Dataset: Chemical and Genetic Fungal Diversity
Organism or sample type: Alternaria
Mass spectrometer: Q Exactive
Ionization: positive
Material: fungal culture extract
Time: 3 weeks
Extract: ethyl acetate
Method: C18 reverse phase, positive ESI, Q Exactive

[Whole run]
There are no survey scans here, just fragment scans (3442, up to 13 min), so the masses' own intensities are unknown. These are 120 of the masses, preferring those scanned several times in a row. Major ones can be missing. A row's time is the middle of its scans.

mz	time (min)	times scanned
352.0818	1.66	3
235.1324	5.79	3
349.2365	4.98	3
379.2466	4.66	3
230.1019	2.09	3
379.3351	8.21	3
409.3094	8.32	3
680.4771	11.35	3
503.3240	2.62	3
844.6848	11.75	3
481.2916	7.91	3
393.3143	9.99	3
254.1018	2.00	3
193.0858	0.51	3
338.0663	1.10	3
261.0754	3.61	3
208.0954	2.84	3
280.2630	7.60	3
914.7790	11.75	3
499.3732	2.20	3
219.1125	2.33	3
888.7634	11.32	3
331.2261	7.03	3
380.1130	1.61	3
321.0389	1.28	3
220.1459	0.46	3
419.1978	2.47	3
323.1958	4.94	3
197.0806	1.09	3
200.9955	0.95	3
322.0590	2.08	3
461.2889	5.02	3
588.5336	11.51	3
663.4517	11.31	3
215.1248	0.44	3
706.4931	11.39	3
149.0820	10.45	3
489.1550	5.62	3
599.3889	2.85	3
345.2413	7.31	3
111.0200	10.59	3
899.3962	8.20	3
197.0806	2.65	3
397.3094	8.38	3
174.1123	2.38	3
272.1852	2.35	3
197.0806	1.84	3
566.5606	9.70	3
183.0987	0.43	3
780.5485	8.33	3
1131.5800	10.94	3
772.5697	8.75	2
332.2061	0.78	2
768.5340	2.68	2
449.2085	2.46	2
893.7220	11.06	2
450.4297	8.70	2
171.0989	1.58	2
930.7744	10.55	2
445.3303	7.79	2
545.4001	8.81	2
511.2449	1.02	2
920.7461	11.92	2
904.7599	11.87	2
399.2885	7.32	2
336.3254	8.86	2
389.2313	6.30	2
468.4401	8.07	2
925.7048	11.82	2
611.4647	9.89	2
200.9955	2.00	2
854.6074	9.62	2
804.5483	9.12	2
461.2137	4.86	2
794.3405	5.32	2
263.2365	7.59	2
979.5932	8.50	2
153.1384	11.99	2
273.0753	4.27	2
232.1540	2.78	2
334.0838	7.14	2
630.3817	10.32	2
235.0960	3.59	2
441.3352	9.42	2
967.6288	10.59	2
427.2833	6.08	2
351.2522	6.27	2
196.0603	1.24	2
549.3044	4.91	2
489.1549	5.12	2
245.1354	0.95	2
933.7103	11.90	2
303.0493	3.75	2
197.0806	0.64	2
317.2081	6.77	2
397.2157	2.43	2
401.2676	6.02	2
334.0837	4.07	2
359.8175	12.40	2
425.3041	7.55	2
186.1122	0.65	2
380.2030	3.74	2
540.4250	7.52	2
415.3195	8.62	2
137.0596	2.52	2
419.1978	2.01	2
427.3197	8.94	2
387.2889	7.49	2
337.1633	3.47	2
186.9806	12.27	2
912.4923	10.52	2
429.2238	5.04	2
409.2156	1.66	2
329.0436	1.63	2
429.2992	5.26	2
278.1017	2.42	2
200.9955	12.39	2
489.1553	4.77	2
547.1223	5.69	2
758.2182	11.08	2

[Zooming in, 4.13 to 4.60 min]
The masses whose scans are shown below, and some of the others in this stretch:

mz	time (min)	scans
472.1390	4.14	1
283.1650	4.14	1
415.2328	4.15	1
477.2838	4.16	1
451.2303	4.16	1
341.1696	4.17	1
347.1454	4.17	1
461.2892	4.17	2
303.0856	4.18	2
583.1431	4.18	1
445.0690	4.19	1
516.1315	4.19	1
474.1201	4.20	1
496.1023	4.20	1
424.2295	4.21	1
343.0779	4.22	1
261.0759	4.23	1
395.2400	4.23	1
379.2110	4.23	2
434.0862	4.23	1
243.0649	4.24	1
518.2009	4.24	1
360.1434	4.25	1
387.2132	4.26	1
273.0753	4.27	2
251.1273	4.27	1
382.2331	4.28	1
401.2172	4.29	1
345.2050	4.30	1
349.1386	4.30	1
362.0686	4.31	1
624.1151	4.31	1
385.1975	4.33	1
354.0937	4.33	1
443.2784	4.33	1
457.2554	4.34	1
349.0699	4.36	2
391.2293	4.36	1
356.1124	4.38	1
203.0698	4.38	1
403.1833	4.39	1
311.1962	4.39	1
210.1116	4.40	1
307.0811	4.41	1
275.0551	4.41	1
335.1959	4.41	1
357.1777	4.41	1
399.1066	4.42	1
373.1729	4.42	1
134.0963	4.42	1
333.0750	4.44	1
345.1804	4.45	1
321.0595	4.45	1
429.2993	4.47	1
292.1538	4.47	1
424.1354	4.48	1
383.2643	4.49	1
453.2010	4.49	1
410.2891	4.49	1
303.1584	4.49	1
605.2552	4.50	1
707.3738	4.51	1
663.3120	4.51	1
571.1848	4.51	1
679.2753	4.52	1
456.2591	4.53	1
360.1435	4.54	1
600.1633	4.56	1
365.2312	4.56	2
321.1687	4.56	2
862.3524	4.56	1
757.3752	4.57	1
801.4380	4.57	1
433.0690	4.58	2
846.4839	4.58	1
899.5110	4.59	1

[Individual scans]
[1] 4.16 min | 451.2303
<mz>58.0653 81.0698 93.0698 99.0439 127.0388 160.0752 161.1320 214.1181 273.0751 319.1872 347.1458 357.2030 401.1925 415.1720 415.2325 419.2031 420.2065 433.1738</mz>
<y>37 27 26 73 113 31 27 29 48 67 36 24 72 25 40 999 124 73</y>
Likely formula C22H36O8 ([M+Na]+, ion C22H36NaO8+). Estimated probability 0.93.
Annotated peaks:
  419.2031 = C21H32NaO7+
  319.1872 = C17H28NaO4+
  127.0388 = C6H7O3+
  99.0439 = C5H7O2+

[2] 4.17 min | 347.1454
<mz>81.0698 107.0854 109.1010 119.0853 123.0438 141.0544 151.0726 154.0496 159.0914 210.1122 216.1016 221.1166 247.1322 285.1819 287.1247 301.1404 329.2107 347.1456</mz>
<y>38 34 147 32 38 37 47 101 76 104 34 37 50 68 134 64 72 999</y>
Losses from the precursor: CH2O2 to 301.1404, C2H4O2 to 287.1247. Small ions: 154.0496 C7H8NO3+, 141.0544 C7H9O3+, 123.0438 C7H7O2+, 119.0853 C9H11+, 109.1010 C8H13+, 107.0854 C8H11+, 81.0698 C6H9+. Tentative formulas, best first: C15H27N2O3S2+, score 0.27. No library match.

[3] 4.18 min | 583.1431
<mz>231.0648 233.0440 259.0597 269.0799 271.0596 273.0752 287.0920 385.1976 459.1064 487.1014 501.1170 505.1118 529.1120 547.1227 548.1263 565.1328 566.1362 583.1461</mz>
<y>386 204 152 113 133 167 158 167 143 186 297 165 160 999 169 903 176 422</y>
The ion is C29H27O13+. Estimated probability 0.99.
Annotated peaks:
  583.1461 = precursor
  565.1328 = C29H25O12+
  547.1227 = C29H23O11+
  529.1120 = C29H21O10+
  505.1118 = C27H21O10+
  501.1170 = C28H21O9+
  487.1014 = C27H19O9+
  459.1064 = C26H19O8+
  287.0920 = C16H15O5+
  273.0752 = C15H13O5+
  271.0596 = C15H11O5+
  269.0799 = C16H13O4+
  259.0597 = C14H11O5+
  233.0440 = C12H9O5+
  231.0648 = C13H11O4+

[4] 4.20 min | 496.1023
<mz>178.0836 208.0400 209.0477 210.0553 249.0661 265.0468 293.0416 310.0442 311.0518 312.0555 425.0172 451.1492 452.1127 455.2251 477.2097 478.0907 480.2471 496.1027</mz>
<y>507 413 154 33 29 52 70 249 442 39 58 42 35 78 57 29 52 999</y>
Ion formula probably C23H23NNaO8S+. Estimated probability 0.59.
Annotated peaks:
  496.1027 = precursor
  478.0907 = C23H21NNaO7S+
  452.1127 = C22H23NNaO6S+
  425.0172 = C18H12NNaO8S+•
  265.0468 = C14H10NaO4+
  209.0477 = C7H13O5S+
  208.0400 = C8H11NNaO2S+
  178.0836 = C8H13NNaO2+

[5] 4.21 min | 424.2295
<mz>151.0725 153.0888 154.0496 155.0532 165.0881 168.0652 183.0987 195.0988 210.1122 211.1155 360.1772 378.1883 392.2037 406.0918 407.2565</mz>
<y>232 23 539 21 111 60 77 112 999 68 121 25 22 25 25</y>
Ion formula probably C20H35NNaO7+. This ion alone may not settle the call. Estimated probability 0.67.
Annotated peaks:
  210.1122 = C11H16NO3+
  195.0988 = C9H16NaO3+
  183.0987 = C8H16NaO3+
  168.0652 = C8H10NO3+
  165.0881 = C8H14NaO2+
  154.0496 = C7H8NO3+
  151.0725 = C7H12NaO2+

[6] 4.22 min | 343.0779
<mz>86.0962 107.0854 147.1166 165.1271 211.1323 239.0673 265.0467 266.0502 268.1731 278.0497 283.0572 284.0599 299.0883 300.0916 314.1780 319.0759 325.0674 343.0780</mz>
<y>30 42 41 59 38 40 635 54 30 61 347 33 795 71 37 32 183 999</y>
Likely formula C16H16O7 ([M+Na]+, ion C16H16NaO7+). Estimated probability 0.95.
Annotated peaks:
  343.0780 = precursor
  325.0674 = C16H14NaO6+
  299.0883 = C15H16NaO5+
  283.0572 = C14H12NaO5+
  265.0467 = C14H10NaO4+
  239.0673 = C13H12NaO3+
  107.0854 = C8H11+

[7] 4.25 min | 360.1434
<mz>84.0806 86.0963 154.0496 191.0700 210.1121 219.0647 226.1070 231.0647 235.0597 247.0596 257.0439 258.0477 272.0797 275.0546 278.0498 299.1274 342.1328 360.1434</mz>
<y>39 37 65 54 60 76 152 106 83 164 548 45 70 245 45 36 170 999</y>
Likely formula C19H21NO6 ([M+H]+, ion C19H22NO6+). Estimated probability 0.81.
Annotated peaks:
  360.1434 = precursor
  342.1328 = C19H20NO5+
  299.1274 = C18H19O4+
  275.0546 = C14H11O6+
  257.0439 = C14H9O5+
  247.0596 = C13H11O5+
  235.0597 = C12H11O5+
  231.0647 = C13H11O4+
  226.1070 = C11H16NO4+
  219.0647 = C12H11O4+
  210.1121 = C11H16NO3+
  191.0700 = C11H11O3+
  154.0496 = C7H8NO3+
  86.0963 = C5H12N+
  84.0806 = C5H10N+

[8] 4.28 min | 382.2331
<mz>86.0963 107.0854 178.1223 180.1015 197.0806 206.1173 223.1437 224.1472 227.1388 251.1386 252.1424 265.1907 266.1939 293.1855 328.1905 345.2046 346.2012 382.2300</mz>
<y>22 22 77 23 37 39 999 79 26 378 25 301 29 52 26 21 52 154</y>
Tentative formulas, best first: C19H32N3O5+, score 0.45. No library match.

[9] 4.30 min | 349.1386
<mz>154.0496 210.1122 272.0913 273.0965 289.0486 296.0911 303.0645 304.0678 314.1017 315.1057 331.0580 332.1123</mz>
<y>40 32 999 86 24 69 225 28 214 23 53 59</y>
Ion formula probably C17H21N2O6+. Estimated probability 0.68.
Annotated peaks:
  332.1123 = C17H18NO6+
  314.1017 = C17H16NO5+
  296.0911 = C17H14NO4+
  272.0913 = C15H14NO4+

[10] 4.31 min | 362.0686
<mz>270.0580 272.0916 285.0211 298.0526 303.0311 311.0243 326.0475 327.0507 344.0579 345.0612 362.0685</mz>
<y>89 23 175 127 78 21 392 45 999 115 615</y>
Likely formula C17H15NO6S ([M+H]+, ion C17H16NO6S+). Estimated probability 0.86.
Annotated peaks:
  362.0685 = precursor
  344.0579 = C17H14NO5S+
  326.0475 = C17H12NO4S+
  303.0311 = C15H11O5S+
  298.0526 = C16H12NO3S+
  285.0211 = C15H9O4S+
  270.0580 = C15H12NO2S+

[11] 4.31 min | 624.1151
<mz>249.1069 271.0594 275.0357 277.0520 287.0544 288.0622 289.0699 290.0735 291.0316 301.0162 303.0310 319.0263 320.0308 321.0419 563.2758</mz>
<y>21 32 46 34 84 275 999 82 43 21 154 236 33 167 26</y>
Likely formula C30H22O12S ([M+NH4]+, ion C30H26NO12S+). Estimated probability 0.76.
Annotated peaks:
  321.0419 = C15H13O6S+
  319.0263 = C15H11O6S+
  291.0316 = C14H11O5S+
  289.0699 = C15H13O6+
  288.0622 = C15H12O6+•
  287.0544 = C15H11O6+

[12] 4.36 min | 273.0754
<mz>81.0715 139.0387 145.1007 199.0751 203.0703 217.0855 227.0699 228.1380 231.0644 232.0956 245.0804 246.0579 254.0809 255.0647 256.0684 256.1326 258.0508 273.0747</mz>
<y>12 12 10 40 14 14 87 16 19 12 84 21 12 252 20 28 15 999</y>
The ion is C15H13O5+. Estimated probability 1.00.
Annotated peaks:
  273.0747 = precursor
  255.0647 = C15H11O4+
  245.0804 = C14H13O4+
  231.0644 = C13H11O4+
  227.0699 = C14H11O3+
  217.0855 = C13H13O3+
  203.0703 = C12H11O3+
  199.0751 = C13H11O2+
  139.0387 = C7H7O3+

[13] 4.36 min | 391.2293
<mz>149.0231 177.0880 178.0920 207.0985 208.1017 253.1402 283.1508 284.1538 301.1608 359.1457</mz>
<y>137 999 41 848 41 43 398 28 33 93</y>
Level 2: Hexa(methoxymethyl)melamine | C15H30N6O6 | [M+H]+ | COCN(COC)c1nc(N(COC)COC)nc(N(COC)COC)n1. Compound class: Organic nitrogen compounds > Organonitrogen compounds.
Annotated peaks:
  301.1608 = C11H21N6O4+
  207.0985 = C8H11N6O+
  177.0880 = C7H9N6+

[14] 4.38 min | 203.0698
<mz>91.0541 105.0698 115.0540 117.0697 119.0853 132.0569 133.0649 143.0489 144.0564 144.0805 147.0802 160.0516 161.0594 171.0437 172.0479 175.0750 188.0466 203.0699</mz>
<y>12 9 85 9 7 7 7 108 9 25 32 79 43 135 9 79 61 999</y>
The ion is C12H11O3+. Estimated probability 1.00.
Annotated peaks:
  203.0699 = precursor
  188.0466 = C11H8O3+•
  175.0750 = C11H11O2+
  171.0437 = C11H7O2+
  161.0594 = C10H9O2+
  160.0516 = C10H8O2+•
  147.0802 = C10H11O+
  143.0489 = C10H7O+
  133.0649 = C9H9O+
  119.0853 = C9H11+
  117.0697 = C9H9+
  115.0540 = C9H7+
  105.0698 = C8H9+
  91.0541 = C7H7+

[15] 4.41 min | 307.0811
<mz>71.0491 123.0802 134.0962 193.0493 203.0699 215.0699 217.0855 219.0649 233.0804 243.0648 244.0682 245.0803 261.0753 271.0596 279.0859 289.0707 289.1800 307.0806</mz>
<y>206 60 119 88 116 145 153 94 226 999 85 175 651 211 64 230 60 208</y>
The ion is C15H15O7+. Estimated probability 1.00.
Annotated peaks:
  307.0806 = precursor
  289.0707 = C15H13O6+
  279.0859 = C14H15O6+
  271.0596 = C15H11O5+
  261.0753 = C14H13O5+
  245.0803 = C14H13O4+
  243.0648 = C14H11O4+
  233.0804 = C13H13O4+
  219.0649 = C12H11O4+
  217.0855 = C13H13O3+
  215.0699 = C13H11O3+
  203.0699 = C12H11O3+
  193.0493 = C10H9O4+
  123.0802 = C8H11O+
  71.0491 = C4H7O+

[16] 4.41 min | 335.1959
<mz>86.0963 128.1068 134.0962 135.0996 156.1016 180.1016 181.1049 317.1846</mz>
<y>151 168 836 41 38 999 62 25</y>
Likely formula C18H26N2O4 ([M+H]+, ion C18H27N2O4+). Estimated probability 1.00. Class: Carboxylic acids and derivatives.
Annotated peaks:
  180.1016 = C10H14NO2+
  134.0962 = C9H12N+
  128.1068 = C7H14NO+
  86.0963 = C5H12N+
Ranked candidates for C18H26N2O4 [M+H]+:
  Simplicilliumtide H, CCC(C)C(NC(C)=O)C(=O)N(C)C(Cc1ccccc1)C(=O)O 0.24
  CC(=O)NC(CC(C)C)C(=O)N(C)C(Cc1ccccc1)C(=O)O (in silico) 0.06
  other 0.70

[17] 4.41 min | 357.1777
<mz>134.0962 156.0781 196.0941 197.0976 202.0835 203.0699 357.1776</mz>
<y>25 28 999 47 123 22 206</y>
Appears at about the same time as scan 16, and the two masses fit one molecule, C18H26N2O4, as [M+H]+ there and [M+Na]+ here. So this ion is probably C18H26N2NaO4+.
Annotated peaks:
  357.1776 = precursor
  202.0835 = C10H13NNaO2+
  196.0941 = C8H15NNaO3+
Ranked candidates for C18H26N2O4 [M+Na]+:
  Simplicilliumtide H, CCC(C)C(NC(C)=O)C(=O)N(C)C(Cc1ccccc1)C(=O)O 0.28
  CC(=O)NC(CC(C)C)C(=O)N(C)C(Cc1ccccc1)C(=O)O (in silico) 0.10
  CC(NC(=O)C(C)(C)C)C(=O)N(C)C(Cc1ccccc1)C(=O)O 0.06
  other 0.56

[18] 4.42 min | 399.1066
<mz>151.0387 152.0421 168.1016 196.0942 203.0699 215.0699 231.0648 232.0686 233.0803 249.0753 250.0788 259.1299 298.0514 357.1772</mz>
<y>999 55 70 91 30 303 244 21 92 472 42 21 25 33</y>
Tentatively Mitorubrinol, Cc1cc(O)cc(O)c1C(=O)OC1(C)C(=O)C=C2C=C(C=CCO)OC=C2C1=O or a related isomer (C21H18O8, [M+H]+). Estimated probability 0.50.
Annotated peaks:
  249.0753 = C13H13O5+
  233.0803 = C13H13O4+
  231.0648 = C13H11O4+
  215.0699 = C13H11O3+
  151.0387 = C8H7O3+
Ranked candidates:
  Mitorubrinol, Cc1cc(O)cc(O)c1C(=O)OC1(C)C(=O)C=C2C=C(C=CCO)OC=C2C1=O as [M+H]+ 0.40
  Montagnuphilone A, Cc1cc(O)cc(O)c1C(=O)OC1CC2=C(COC(C=CC(=O)O)=C2)C(=O)C1(C)O as [M+H-H2O]+ 0.04
  other 0.56

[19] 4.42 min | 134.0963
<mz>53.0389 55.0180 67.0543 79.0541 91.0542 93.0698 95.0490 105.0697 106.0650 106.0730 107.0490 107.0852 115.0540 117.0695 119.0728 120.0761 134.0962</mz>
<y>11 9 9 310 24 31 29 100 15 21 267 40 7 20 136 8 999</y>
The ion is C9H12N+. Estimated probability 1.00.
Annotated peaks:
  134.0962 = precursor
  119.0728 = C8H9N+•
  117.0695 = C9H9+
  107.0852 = C8H11+
  106.0650 = C7H8N+
  105.0697 = C8H9+
  93.0698 = C7H9+
  91.0542 = C7H7+
  79.0541 = C6H7+
Ranked candidates:
  Halostachine, CNCC(O)c1ccccc1 as [M+H-H2O]+ 0.08
  2-methyl-1H-azonine, Cc1ccccccc[nH]1 as [M+H]+ 0.06
  3-methyl-1H-azonine, Cc1cccccc[nH]c1 as [M+H]+ 0.04
  other 0.82

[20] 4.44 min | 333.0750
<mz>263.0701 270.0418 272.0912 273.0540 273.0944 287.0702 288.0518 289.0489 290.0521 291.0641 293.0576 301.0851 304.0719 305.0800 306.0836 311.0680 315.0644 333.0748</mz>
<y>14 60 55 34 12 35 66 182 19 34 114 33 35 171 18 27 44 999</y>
The ion is C20H13O5+. Estimated probability 0.99.
Annotated peaks:
  333.0748 = precursor
  315.0644 = C20H11O4+
  305.0800 = C19H13O4+
  304.0719 = C19H12O4+•
  291.0641 = C18H11O4+
  287.0702 = C19H11O3+
  263.0701 = C17H11O3+
Ranked candidates for C20H12O5 [M+H]+:
  O=C1CCC(O)=c2c1c(O)cc1c3ccc(O)c4c3-c(ccc4=O)c21 0.22
  1,4,9-trihydroxy-1,2-dihydroperylene-3,10-dione, O=c1ccc2c3c(c4ccc(O)c5c(=O)ccc2c45)C(O)CC(O)=c13 0.20
  Halenaquinone, CC12CCC(=O)c3coc(c31)C(=O)c1cc3c(cc12)C(=O)C=CC3=O 0.07
  other 0.51

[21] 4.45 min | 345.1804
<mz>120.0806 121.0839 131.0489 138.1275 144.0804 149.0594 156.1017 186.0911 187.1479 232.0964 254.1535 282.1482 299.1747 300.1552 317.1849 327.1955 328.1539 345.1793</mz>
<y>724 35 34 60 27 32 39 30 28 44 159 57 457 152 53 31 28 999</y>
The ion is C19H25N2O4+. Estimated probability 0.99. Class: Carboxylic acids and derivatives.
Annotated peaks:
  345.1793 = precursor
  317.1849 = C18H25N2O3+
  299.1747 = C18H23N2O2+
  282.1482 = C18H20NO2+
  254.1535 = C17H20NO+
  232.0964 = C13H14NO3+
  186.0911 = C12H12NO+
  156.1017 = C8H14NO2+
  149.0594 = C9H9O2+
  138.1275 = C9H16N+
  131.0489 = C9H7O+
  120.0806 = C8H10N+

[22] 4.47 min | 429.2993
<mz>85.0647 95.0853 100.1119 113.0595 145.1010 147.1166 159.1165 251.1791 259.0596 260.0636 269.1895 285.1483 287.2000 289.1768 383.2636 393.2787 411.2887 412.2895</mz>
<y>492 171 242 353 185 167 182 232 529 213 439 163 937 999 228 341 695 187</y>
Likely formula C27H40O4 ([M+H]+, ion C27H41O4+). Estimated probability 0.84.
Annotated peaks:
  411.2887 = C27H39O3+
  393.2787 = C27H37O2+
  287.2000 = C19H27O2+
  285.1483 = C18H21O3+
  269.1895 = C19H25O+
  251.1791 = C19H23+
  159.1165 = C12H15+
  147.1166 = C11H15+
  145.1010 = C11H13+
  113.0595 = C6H9O2+
  95.0853 = C7H11+
  85.0647 = C5H9O+

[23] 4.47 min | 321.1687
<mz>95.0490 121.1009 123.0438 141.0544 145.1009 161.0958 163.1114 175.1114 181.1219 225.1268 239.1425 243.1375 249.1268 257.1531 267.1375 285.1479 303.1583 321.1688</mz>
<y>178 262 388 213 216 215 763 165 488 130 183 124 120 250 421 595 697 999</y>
Likely formula C18H24O5 ([M+H]+, ion C18H25O5+). Estimated probability 0.97.
Annotated peaks:
  321.1688 = precursor
  303.1583 = C18H23O4+
  285.1479 = C18H21O3+
  267.1375 = C18H19O2+
  257.1531 = C17H21O2+
  249.1268 = C18H17O+
  243.1375 = C16H19O2+
  239.1425 = C17H19O+
  225.1268 = C16H17O+
  181.1219 = C11H17O2+
  175.1114 = C12H15O+
  163.1114 = C11H15O+
  161.0958 = C11H13O+
  145.1009 = C11H13+
  141.0544 = C7H9O3+
  123.0438 = C7H7O2+
  121.1009 = C9H13+
  95.0490 = C6H7O+
Ranked candidates for C18H24O5 [M+H]+:
  CC12CCC3C(CCC4(O)C(O)C(=O)C=CC34O)C1CCC2=O 0.04
  Tricycloalternarene L, CC(CCC(=O)O)C1=CCC2(C)OC3=C(CC12)C(=O)CCC3O 0.03
  Tricycloalternarene a, CC(CCC(=O)O)C1=CCC2(C)OC3=C(CC12)C(=O)C(O)CC3 0.03
  other 0.90

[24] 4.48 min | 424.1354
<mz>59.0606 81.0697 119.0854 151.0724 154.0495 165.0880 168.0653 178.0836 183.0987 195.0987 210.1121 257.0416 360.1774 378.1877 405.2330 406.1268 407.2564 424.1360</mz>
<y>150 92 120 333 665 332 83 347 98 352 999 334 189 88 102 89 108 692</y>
Ion formula probably C21H23NNaO7+. This ion alone may not settle the call. Estimated probability 0.54.
Annotated peaks:
  424.1360 = precursor
  406.1268 = C21H21NNaO6+
  257.0416 = C12H10NaO5+
  210.1121 = C11H16NO3+
  195.0987 = C9H16NaO3+
  183.0987 = C8H16NaO3+
  178.0836 = C8H13NNaO2+
  168.0653 = C8H10NO3+
  165.0880 = C8H14NaO2+
  154.0495 = C7H8NO3+
  151.0724 = C7H12NaO2+
  119.0854 = C9H11+
  81.0697 = C6H9+

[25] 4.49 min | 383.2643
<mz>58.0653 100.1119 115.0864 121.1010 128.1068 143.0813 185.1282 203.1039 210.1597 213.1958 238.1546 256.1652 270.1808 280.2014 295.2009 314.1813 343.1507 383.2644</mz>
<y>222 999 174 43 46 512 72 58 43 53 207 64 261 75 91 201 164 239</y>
Likely formula C19H34N4O4 ([M+H]+, ion C19H35N4O4+). Estimated probability 0.99. Class: Carboxylic acids and derivatives.
Annotated peaks:
  383.2644 = precursor
  295.2009 = C16H27N2O3+
  280.2014 = C15H26N3O2+
  270.1808 = C13H24N3O3+
  256.1652 = C12H22N3O3+
  238.1546 = C12H20N3O2+
  213.1958 = C12H25N2O+
  210.1597 = C11H20N3O+
  185.1282 = C9H17N2O2+
  143.0813 = C6H11N2O2+
  128.1068 = C7H14NO+
  121.1010 = C9H13+
  115.0864 = C5H11N2O+
  100.1119 = C6H14N+
  58.0653 = C3H8N+

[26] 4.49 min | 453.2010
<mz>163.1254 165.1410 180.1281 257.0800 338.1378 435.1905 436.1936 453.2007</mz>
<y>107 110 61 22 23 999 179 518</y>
Likely formula C25H28N2O6 ([M+H]+, ion C25H29N2O6+). This scan alone may not settle the call. Estimated probability 0.77.
Annotated peaks:
  453.2007 = precursor
  435.1905 = C25H27N2O5+

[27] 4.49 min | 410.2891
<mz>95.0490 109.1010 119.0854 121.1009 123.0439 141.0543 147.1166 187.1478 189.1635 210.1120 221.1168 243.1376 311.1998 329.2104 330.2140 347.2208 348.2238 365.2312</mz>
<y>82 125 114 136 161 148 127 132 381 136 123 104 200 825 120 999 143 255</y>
Likely formula C23H36O5 ([M+NH4]+, ion C23H40NO5+). Estimated probability 0.96. Class: Prenol lipids.
Annotated peaks:
  365.2312 = C21H33O5+
  347.2208 = C21H31O4+
  329.2104 = C21H29O3+
  311.1998 = C21H27O2+
  221.1168 = C13H17O3+
  210.1120 = C11H16NO3+
  189.1635 = C14H21+
  187.1478 = C14H19+
  147.1166 = C11H15+
  141.0543 = C7H9O3+
  123.0439 = C7H7O2+
  121.1009 = C9H13+
  119.0854 = C9H11+
  109.1010 = C8H13+
  95.0490 = C6H7O+

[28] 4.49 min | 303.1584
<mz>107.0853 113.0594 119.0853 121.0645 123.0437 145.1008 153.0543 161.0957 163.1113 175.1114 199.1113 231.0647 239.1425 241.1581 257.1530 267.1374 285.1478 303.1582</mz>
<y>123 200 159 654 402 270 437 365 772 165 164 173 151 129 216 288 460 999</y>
Comes out with scan 23, and together they fit one molecule, C18H24O5, as [M+H]+ there and [M+H-H2O]+ here. The ion is then C18H23O4+.
Annotated peaks:
  303.1582 = precursor
  285.1478 = C18H21O3+
  267.1374 = C18H19O2+
  257.1530 = C17H21O2+
  241.1581 = C17H21O+
  239.1425 = C17H19O+
  231.0647 = C13H11O4+
  199.1113 = C14H15O+
  175.1114 = C12H15O+
  163.1113 = C11H15O+
  161.0957 = C11H13O+
  153.0543 = C8H9O3+
  145.1008 = C11H13+
  123.0437 = C7H7O2+
  121.0645 = C8H9O+
  119.0853 = C9H11+
  113.0594 = C6H9O2+
  107.0853 = C8H11+

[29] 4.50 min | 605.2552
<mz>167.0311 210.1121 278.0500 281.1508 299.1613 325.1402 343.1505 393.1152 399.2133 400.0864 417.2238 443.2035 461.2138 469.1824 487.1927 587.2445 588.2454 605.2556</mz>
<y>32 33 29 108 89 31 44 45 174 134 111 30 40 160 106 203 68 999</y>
Likely formula C29H42O12 ([M+Na]+, ion C29H42NaO12+). Estimated probability 0.99.
Annotated peaks:
  605.2556 = precursor
  587.2445 = C29H40NaO11+
  487.1927 = C24H32NaO9+
  469.1824 = C24H30NaO8+
  461.2138 = C23H34NaO8+
  443.2035 = C23H32NaO7+
  417.2238 = C22H34NaO6+
  399.2133 = C22H32NaO5+
  393.1152 = C17H22NaO9+
  343.1505 = C18H24NaO5+
  325.1402 = C18H22NaO4+
  299.1613 = C17H24NaO3+
  281.1508 = C17H22NaO2+
  167.0311 = C6H8NaO4+

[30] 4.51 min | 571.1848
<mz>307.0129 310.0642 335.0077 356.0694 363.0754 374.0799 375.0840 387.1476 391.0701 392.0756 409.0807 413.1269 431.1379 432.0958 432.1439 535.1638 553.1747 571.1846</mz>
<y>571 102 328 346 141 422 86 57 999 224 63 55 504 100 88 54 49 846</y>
C25H25F2N8O6+ fits the precursor's mass; [M+H]+ of C25H24F2N8O6. Structure not assigned.
Annotated peaks:
  571.1846 = precursor
  553.1747 = C25H23F2N8O5+
  535.1638 = C25H21F2N8O4+
  432.0958 = C21H13FN6O4+•

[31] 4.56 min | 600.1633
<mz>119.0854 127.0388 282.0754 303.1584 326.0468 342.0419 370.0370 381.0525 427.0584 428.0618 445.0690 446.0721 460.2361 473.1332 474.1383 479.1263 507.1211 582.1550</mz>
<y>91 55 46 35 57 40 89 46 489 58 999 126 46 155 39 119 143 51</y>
Small ions: 127.0388 C6H7O3+, 119.0854 C9H11+. Tentative formulas, best first: C28H30N3O10S+, score 0.46. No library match.

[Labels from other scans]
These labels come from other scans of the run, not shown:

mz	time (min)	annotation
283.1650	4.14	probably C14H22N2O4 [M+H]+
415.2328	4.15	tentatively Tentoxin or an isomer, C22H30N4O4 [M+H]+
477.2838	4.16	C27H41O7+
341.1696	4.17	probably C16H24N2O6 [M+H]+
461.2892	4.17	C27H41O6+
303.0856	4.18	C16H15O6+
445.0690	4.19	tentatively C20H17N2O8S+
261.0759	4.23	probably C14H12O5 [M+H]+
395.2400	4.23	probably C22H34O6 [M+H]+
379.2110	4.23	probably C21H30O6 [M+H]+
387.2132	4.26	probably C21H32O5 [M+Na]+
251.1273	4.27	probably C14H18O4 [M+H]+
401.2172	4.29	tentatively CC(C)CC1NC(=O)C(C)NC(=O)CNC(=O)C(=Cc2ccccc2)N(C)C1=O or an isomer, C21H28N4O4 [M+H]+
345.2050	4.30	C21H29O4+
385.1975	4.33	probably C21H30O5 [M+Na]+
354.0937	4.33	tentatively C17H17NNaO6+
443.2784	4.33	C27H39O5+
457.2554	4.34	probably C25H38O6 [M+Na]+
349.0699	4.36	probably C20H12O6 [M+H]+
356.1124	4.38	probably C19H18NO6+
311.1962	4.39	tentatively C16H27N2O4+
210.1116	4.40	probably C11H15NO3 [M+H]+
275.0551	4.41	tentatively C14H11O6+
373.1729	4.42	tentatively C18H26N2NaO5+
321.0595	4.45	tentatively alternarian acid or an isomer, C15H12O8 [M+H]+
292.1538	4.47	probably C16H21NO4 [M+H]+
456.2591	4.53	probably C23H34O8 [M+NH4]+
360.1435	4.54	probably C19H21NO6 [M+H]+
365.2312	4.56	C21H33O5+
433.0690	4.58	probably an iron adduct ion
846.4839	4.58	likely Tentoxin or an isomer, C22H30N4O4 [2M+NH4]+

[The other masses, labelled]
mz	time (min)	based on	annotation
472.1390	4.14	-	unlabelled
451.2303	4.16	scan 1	probably C22H36O8 [M+Na]+
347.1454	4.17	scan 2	unlabelled
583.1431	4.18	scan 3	C29H27O13+
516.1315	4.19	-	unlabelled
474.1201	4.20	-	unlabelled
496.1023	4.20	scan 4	tentatively C23H23NNaO8S+
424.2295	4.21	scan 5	tentatively C20H35NNaO7+
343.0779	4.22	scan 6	probably C16H16O7 [M+Na]+
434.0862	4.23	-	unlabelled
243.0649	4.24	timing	probably [M+H-H2O]+ of the molecule that gives 261.0759 (C14H12O5)
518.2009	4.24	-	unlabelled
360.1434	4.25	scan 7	probably C19H21NO6 [M+H]+
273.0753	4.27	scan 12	C15H13O5+
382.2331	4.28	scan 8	unlabelled
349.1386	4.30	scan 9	tentatively C17H21N2O6+
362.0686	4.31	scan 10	probably C17H15NO6S [M+H]+
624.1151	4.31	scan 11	probably C30H22O12S [M+NH4]+
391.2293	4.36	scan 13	putatively Hexa(methoxymethyl)melamine, C15H30N6O6 [M+H]+, usually a lab contaminant
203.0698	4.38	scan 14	C12H11O3+
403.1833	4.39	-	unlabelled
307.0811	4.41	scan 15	C15H15O7+
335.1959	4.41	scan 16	probably C18H26N2O4 [M+H]+
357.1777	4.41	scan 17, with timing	probably [M+Na]+ of the molecule that gives 335.1959 (C18H26N2O4)
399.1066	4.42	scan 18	tentatively Mitorubrinol or an isomer, C21H18O8 [M+H]+
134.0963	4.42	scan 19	C9H12N+
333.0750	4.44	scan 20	C20H13O5+
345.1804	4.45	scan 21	C19H25N2O4+
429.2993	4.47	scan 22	probably C27H40O4 [M+H]+
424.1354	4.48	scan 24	tentatively C21H23NNaO7+
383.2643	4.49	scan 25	probably C19H34N4O4 [M+H]+
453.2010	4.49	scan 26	probably C25H28N2O6 [M+H]+
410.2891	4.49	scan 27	probably C23H36O5 [M+NH4]+
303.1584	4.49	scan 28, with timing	probably [M+H-H2O]+ of the molecule that gives 321.1687 (C18H24O5)
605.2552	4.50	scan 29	probably C29H42O12 [M+Na]+
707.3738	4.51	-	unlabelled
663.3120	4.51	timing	probably [2M+Na]+ of the molecule that gives 321.1687 (C18H24O5)
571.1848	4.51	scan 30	probably C25H24F2N8O6 [M+H]+
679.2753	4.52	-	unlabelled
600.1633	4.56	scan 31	unlabelled
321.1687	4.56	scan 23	probably C18H24O5 [M+H]+
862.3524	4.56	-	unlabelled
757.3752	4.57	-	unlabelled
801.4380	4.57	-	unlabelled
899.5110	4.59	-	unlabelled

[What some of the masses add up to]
- At 4.23 min, 2 masses probably come from one molecule, C14H12O5: 261.0759 [M+H]+ and 243.0649 [M+H-H2O]+.
- At 4.41 min, 2 masses probably come from one molecule, C18H26N2O4: 335.1959 [M+H]+ and 357.1777 [M+Na]+.
- At 4.56 min, 3 masses probably come from one molecule, C18H24O5: 321.1687 [M+H]+, 303.1584 [M+H-H2O]+ and 663.3120 [2M+Na]+.